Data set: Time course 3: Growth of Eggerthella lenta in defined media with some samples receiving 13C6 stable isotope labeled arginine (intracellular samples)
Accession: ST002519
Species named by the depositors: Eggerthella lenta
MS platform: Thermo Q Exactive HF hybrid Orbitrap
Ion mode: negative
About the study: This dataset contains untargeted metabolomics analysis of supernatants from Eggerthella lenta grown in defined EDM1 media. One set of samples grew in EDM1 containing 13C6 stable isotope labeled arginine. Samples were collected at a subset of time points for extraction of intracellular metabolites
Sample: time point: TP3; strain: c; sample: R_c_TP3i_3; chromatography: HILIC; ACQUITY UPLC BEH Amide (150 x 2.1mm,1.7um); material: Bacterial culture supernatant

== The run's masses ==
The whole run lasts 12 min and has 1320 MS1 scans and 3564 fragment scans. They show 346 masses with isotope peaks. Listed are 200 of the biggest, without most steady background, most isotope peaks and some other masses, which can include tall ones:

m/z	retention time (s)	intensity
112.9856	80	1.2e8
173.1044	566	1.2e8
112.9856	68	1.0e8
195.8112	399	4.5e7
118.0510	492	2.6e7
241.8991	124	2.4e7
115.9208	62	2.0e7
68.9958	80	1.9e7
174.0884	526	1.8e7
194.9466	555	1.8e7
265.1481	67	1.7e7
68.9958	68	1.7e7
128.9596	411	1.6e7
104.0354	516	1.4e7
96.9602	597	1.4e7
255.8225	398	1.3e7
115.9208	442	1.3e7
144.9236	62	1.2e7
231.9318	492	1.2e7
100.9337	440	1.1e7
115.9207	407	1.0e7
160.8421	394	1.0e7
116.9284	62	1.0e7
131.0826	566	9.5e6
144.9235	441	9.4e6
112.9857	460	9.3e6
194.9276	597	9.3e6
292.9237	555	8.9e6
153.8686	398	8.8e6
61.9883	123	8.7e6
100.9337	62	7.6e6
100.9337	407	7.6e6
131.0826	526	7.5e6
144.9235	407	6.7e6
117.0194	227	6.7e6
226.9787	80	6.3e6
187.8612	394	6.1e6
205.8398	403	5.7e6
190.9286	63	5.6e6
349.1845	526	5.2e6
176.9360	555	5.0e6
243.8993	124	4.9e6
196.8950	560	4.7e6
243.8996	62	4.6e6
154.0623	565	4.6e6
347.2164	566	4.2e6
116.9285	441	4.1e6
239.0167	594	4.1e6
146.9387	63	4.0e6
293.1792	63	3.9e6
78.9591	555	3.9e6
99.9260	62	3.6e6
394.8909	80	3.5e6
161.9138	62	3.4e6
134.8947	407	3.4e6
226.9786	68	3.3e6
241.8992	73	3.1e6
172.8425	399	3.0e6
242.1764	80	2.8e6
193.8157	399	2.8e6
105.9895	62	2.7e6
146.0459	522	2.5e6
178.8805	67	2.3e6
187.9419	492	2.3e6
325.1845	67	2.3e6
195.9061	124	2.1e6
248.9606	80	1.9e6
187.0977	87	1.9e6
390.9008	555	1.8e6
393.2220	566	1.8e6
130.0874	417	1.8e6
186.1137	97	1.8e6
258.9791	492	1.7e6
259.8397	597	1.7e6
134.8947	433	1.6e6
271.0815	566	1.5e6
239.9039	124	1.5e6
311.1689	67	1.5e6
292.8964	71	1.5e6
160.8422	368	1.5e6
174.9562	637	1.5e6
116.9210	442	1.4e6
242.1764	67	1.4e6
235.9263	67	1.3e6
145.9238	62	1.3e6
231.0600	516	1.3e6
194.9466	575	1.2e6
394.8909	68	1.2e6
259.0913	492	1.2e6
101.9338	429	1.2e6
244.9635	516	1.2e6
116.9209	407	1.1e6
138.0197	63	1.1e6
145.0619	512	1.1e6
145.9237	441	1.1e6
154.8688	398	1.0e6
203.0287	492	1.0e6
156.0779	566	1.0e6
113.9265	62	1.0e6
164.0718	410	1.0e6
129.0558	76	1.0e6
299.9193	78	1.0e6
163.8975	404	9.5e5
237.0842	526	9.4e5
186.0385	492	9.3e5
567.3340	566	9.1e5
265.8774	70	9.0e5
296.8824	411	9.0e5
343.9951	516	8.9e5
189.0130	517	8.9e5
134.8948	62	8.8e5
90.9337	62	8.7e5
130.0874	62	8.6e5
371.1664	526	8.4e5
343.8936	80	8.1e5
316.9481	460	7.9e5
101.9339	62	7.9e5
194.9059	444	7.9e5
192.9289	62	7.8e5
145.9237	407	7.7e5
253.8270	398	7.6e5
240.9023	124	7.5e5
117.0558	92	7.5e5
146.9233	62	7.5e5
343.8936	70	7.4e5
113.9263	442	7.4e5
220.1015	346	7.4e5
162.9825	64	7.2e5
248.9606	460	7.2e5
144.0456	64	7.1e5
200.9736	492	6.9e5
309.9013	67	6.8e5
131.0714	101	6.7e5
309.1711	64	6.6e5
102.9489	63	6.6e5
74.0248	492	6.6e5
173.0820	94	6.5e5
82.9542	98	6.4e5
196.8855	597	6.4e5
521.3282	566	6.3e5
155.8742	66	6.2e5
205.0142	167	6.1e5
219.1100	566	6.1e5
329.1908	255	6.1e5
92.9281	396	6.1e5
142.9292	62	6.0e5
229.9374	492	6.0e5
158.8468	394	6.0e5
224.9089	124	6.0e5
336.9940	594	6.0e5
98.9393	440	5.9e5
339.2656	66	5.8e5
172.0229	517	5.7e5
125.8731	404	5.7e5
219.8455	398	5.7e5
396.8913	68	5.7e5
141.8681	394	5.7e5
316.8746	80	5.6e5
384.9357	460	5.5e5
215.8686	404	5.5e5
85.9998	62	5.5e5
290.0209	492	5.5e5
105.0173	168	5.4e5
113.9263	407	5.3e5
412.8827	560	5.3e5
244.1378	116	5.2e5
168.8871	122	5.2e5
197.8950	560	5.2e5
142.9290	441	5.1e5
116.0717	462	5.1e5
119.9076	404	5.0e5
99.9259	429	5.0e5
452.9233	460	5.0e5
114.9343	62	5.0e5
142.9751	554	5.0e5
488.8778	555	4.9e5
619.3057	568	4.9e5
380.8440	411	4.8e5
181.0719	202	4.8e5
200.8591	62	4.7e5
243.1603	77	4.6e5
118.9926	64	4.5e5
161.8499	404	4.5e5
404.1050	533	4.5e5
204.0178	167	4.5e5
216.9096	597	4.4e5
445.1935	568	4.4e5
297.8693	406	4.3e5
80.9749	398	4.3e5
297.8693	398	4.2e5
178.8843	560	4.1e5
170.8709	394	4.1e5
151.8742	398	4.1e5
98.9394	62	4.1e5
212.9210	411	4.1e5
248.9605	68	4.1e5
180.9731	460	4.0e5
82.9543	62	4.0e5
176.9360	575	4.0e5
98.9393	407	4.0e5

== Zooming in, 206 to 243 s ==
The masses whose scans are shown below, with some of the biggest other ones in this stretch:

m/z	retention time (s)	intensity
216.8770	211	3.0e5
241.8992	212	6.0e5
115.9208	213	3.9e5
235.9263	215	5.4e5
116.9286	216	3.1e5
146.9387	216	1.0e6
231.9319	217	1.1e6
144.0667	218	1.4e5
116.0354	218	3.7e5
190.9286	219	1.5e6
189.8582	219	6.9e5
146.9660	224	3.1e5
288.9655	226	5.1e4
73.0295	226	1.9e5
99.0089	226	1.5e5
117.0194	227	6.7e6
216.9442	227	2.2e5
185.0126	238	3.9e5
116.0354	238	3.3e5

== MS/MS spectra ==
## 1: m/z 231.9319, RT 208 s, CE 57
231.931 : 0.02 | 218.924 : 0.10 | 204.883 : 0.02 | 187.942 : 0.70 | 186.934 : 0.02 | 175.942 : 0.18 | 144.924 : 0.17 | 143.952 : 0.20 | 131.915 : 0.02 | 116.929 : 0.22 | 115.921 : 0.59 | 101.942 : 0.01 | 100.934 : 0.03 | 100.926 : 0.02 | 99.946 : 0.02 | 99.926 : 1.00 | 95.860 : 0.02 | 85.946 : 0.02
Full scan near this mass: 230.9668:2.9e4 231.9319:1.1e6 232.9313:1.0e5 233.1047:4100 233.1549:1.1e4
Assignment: Reads as inorganic or metal-containing ion. Confidence 0.80.

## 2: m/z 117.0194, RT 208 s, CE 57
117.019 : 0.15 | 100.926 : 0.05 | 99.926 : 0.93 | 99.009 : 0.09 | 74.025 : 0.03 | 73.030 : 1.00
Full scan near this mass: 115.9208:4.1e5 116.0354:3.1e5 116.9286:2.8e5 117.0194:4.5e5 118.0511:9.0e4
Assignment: [M-H]- of C4H6O4, probably Succinic acid, O=C(O)CCC(=O)O. Confidence 0.75.
Possible structures for C4H6O4 [M-H]- (probability): Succinic acid, O=C(O)CCC(=O)O, p=0.75 | other, p=0.25
Peaks: m/z 73.030 C3H5O2- loss of CO2 | m/z 99.009 C4H3O3- loss of H2O | m/z 117.019 C4H5O4- (precursor)

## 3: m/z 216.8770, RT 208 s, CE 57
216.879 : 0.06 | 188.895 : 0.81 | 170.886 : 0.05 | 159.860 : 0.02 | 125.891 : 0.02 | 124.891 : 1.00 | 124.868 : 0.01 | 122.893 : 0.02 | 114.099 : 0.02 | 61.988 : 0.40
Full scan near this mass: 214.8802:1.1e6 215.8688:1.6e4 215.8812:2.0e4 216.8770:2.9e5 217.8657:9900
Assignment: Reads as inorganic or metal-containing ion. Confidence 0.80.

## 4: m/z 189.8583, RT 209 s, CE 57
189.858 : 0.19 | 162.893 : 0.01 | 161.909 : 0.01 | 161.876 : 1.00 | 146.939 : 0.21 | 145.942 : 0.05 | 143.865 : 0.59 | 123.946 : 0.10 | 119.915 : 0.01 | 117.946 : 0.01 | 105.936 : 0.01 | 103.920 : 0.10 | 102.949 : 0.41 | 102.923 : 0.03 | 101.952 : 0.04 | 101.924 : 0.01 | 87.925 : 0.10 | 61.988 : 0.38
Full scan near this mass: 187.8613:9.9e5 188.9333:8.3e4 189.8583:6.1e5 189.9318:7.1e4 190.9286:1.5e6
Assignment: Reads as inorganic or metal-containing ion. Confidence 0.80.

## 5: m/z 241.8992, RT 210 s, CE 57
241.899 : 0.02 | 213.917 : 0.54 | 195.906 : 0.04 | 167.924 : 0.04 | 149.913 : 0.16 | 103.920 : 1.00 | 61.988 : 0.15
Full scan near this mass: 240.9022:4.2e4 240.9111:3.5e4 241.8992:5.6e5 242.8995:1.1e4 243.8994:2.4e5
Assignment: Reads as inorganic or metal-containing ion. Confidence 0.80.

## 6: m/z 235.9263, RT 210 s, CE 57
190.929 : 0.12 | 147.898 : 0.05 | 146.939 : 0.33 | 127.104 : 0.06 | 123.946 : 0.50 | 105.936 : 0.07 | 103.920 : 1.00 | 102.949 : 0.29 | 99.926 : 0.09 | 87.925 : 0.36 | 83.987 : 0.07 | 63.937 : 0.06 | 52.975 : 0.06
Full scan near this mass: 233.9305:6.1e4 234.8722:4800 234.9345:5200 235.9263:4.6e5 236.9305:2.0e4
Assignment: Reads as inorganic or metal-containing ion. Confidence 0.80.

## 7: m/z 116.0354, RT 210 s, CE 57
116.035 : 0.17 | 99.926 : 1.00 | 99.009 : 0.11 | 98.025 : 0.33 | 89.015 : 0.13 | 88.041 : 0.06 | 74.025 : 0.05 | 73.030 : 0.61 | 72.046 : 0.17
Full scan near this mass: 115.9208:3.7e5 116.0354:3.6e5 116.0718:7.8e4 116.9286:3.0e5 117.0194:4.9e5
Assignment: Composition C4H6NO3-; not identified further. Confidence 1.00. The spectrum may be mixed.
Peaks: m/z 72.046 C3H6NO- loss of CO2 | m/z 73.030 C3H5O2- loss of HNCO | m/z 74.025 C2H4NO2- loss of C2H2O | m/z 88.041 C3H6NO2- loss of CO | m/z 98.025 C4H4NO2- loss of H2O | m/z 99.009 C4H3O3- loss of NH3 | m/z 116.035 C4H6NO3- (precursor)

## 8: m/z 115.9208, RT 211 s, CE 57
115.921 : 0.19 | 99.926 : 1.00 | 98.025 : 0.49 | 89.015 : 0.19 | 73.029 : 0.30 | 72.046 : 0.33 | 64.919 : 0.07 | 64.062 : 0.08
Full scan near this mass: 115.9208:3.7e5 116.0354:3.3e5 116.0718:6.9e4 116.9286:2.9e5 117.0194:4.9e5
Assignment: No annotation. The spectrum may be mixed.

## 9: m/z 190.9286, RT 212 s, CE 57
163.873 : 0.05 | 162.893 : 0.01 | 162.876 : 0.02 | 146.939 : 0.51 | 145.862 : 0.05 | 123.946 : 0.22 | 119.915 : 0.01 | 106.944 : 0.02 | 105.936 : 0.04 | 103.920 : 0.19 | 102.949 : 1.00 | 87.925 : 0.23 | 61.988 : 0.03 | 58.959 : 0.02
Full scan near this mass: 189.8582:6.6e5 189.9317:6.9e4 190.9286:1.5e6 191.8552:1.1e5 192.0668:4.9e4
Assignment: Reads as inorganic or metal-containing ion. Confidence 0.80.

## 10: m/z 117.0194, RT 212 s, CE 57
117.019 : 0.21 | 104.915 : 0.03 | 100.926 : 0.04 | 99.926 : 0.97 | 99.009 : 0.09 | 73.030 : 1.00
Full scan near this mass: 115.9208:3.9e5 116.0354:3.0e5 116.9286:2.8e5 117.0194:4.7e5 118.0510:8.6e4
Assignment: [M-H]- of C4H6O4, probably Succinic acid, O=C(O)CCC(=O)O. Confidence 0.75.
Possible structures for C4H6O4 [M-H]- (probability): Succinic acid, O=C(O)CCC(=O)O, p=0.75 | other, p=0.25
Peaks: m/z 73.030 C3H5O2- loss of CO2 | m/z 99.009 C4H3O3- loss of H2O | m/z 117.019 C4H5O4- (precursor)

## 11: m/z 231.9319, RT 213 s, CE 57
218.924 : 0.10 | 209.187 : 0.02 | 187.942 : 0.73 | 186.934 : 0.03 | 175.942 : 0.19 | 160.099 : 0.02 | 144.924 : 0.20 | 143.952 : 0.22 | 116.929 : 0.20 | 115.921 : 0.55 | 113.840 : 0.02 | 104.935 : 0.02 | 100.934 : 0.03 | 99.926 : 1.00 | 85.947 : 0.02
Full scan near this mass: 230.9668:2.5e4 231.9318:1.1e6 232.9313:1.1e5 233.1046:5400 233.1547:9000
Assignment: Reads as inorganic or metal-containing ion. Confidence 0.80.

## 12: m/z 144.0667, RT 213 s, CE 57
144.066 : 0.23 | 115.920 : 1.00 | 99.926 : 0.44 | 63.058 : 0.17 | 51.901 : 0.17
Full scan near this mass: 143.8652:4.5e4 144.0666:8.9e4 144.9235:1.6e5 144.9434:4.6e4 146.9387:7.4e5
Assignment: Composition C6H10NO3-; not identified further. A better scan would help confirm this. Much of the strong signal is not assigned to this ion.

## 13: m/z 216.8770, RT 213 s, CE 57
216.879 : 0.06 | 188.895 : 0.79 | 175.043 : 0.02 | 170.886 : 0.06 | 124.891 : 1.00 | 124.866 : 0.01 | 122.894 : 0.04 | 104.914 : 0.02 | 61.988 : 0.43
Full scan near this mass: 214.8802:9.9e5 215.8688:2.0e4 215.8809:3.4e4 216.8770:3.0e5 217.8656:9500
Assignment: Reads as inorganic or metal-containing ion. Confidence 0.80.

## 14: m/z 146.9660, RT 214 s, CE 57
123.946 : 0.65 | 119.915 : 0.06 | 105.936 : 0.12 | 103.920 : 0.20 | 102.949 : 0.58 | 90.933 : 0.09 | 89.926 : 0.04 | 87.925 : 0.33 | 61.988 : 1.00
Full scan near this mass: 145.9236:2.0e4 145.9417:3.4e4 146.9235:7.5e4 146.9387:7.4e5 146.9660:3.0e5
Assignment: Reads as inorganic or metal-containing ion. Confidence 0.80. The spectrum may be mixed.

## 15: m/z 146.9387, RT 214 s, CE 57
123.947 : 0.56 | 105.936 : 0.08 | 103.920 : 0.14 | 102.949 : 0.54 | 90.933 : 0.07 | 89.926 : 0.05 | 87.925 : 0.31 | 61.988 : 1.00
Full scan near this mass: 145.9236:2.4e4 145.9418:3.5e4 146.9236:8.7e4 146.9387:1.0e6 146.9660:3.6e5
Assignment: Reads as inorganic or metal-containing ion. Confidence 0.80.

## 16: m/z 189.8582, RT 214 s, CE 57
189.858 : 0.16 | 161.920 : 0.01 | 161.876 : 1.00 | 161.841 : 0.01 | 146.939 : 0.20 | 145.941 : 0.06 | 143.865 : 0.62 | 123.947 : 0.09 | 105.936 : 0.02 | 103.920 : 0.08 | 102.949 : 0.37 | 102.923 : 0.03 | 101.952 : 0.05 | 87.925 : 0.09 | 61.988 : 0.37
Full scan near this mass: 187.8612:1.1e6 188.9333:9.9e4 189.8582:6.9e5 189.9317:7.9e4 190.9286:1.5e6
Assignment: Reads as inorganic or metal-containing ion. Confidence 0.80.

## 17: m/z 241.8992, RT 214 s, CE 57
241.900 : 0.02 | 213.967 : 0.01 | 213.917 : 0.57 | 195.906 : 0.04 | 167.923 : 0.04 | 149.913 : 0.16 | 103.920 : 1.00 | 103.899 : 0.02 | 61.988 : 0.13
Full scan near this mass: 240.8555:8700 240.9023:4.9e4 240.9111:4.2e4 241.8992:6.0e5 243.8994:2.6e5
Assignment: Reads as inorganic or metal-containing ion. Confidence 0.80.

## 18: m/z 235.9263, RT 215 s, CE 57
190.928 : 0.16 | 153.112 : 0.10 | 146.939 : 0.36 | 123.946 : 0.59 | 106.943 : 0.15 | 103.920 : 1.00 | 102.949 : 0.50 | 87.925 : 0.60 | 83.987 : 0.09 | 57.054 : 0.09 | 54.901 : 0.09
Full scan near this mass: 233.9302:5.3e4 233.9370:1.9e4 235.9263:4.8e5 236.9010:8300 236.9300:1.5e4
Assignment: Reads as inorganic or metal-containing ion. Confidence 0.80.

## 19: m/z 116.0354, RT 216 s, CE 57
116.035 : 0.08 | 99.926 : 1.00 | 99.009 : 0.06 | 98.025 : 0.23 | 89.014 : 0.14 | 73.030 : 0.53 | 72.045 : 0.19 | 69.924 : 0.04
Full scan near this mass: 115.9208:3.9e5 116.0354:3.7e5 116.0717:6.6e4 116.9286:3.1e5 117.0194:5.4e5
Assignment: Composition C4H6NO3-; not identified further. The spectrum may be mixed.

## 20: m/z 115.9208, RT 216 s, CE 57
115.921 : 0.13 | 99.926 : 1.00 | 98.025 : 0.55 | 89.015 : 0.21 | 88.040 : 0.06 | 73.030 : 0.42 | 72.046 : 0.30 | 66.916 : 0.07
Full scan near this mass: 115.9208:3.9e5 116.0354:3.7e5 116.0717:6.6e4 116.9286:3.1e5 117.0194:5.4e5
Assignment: No confident match or formula. The spectrum may be mixed.

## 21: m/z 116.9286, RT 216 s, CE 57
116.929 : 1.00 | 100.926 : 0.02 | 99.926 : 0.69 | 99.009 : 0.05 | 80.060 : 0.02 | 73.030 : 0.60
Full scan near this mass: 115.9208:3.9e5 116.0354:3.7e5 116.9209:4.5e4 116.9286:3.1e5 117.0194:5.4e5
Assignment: Unknown. The spectrum may be mixed.

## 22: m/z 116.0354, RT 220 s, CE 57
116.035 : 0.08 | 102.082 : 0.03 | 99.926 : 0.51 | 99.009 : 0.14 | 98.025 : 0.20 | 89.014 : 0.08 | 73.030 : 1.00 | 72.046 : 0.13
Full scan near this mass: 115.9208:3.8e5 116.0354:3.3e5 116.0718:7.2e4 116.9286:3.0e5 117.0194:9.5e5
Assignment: Composition C4H6NO3-; not identified further. Confidence 1.00.
Peaks: m/z 72.046 C3H6NO- loss of CO2 | m/z 73.030 C3H5O2- loss of HNCO | m/z 98.025 C4H4NO2- loss of H2O | m/z 99.009 C4H3O3- loss of NH3 | m/z 116.035 C4H6NO3- (precursor)

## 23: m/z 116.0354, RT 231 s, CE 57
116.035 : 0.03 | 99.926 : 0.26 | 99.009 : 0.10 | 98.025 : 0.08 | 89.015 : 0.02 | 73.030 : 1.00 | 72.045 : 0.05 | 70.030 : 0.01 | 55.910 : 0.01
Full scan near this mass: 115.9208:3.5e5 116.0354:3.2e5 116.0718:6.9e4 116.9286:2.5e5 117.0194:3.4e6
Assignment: Composition C4H6NO3-; not identified further. Confidence 1.00.
Peaks: m/z 72.045 C3H6NO- loss of CO2 | m/z 73.030 C3H5O2- loss of HNCO | m/z 98.025 C4H4NO2- loss of H2O | m/z 99.009 C4H3O3- loss of NH3 | m/z 116.035 C4H6NO3- (precursor)

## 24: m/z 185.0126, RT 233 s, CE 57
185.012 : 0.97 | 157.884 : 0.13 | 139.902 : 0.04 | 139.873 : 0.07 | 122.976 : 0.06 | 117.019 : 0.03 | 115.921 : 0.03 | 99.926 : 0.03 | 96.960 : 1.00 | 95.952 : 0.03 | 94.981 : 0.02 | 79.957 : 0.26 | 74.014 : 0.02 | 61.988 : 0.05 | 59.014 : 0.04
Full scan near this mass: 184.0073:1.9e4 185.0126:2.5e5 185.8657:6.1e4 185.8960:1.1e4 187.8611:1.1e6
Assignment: C4H9O6S-; most likely C4H10O6S as [M-H]-. No structure assigned. Confidence 0.99.
Possible structures for C4H10O6S [M-H]- (probability): 2-(2-hydroxyethoxy)ethyl hydrogen sulfate, O=S(=O)(O)OCCOCCO (in silico), p=0.20 | other, p=0.80
Peaks: m/z 96.960 HO4S- loss of C4H8O2 | m/z 122.976 C2H3O4S- loss of C2H6O2 | m/z 185.012 C4H9O6S- (precursor)

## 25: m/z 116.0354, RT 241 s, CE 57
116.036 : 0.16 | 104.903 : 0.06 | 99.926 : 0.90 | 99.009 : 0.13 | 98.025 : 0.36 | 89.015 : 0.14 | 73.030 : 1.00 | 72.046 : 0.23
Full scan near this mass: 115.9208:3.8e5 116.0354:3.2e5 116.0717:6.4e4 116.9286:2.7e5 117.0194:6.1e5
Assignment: Composition C4H6NO3-; not identified further. Confidence 1.00.
Peaks: m/z 72.046 C3H6NO- loss of CO2 | m/z 73.030 C3H5O2- loss of HNCO | m/z 98.025 C4H4NO2- loss of H2O | m/z 99.009 C4H3O3- loss of NH3 | m/z 116.036 C4H6NO3- (precursor)

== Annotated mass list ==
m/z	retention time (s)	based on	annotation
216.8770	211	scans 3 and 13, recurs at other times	probably an inorganic or metal-containing ion (perhaps background, or a peak's tail)
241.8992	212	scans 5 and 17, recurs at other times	probably an inorganic or metal-containing ion (perhaps background, or a peak's tail)
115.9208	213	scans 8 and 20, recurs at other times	unknown (perhaps background, or a peak's tail)
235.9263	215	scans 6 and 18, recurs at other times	probably an inorganic or metal-containing ion (perhaps background, or a peak's tail)
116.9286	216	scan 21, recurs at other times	unknown (perhaps background, or a peak's tail)
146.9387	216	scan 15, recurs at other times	probably an inorganic or metal-containing ion (perhaps background, or a peak's tail)
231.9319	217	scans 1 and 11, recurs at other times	probably an inorganic or metal-containing ion (perhaps background, or a peak's tail)
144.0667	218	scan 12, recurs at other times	probably C6H10NO3- (the spectrum may be mixed) (perhaps background, or a peak's tail)
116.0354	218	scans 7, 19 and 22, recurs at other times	C4H6NO3- (the spectrum may be mixed) (perhaps background, or a peak's tail)
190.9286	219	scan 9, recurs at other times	probably an inorganic or metal-containing ion (perhaps background, or a peak's tail)
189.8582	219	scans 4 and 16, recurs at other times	probably an inorganic or metal-containing ion (perhaps background, or a peak's tail)
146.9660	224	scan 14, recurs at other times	probably an inorganic or metal-containing ion (perhaps background, or a peak's tail)
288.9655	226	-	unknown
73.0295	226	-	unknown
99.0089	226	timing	probably [M-H-H2O]- of the molecule that gives 117.0194 (likely Succinic acid)
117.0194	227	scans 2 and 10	likely Succinic acid, C4H6O4 [M-H]-
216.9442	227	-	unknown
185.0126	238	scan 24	probably C4H10O6S [M-H]-
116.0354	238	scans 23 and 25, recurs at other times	C4H6NO3- (perhaps background, or a peak's tail)

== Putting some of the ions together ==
- At 227 s, 2 masses probably come from one molecule, likely Succinic acid (C4H6O4): 117.0194 [M-H]- and 99.0089 [M-H-H2O]-.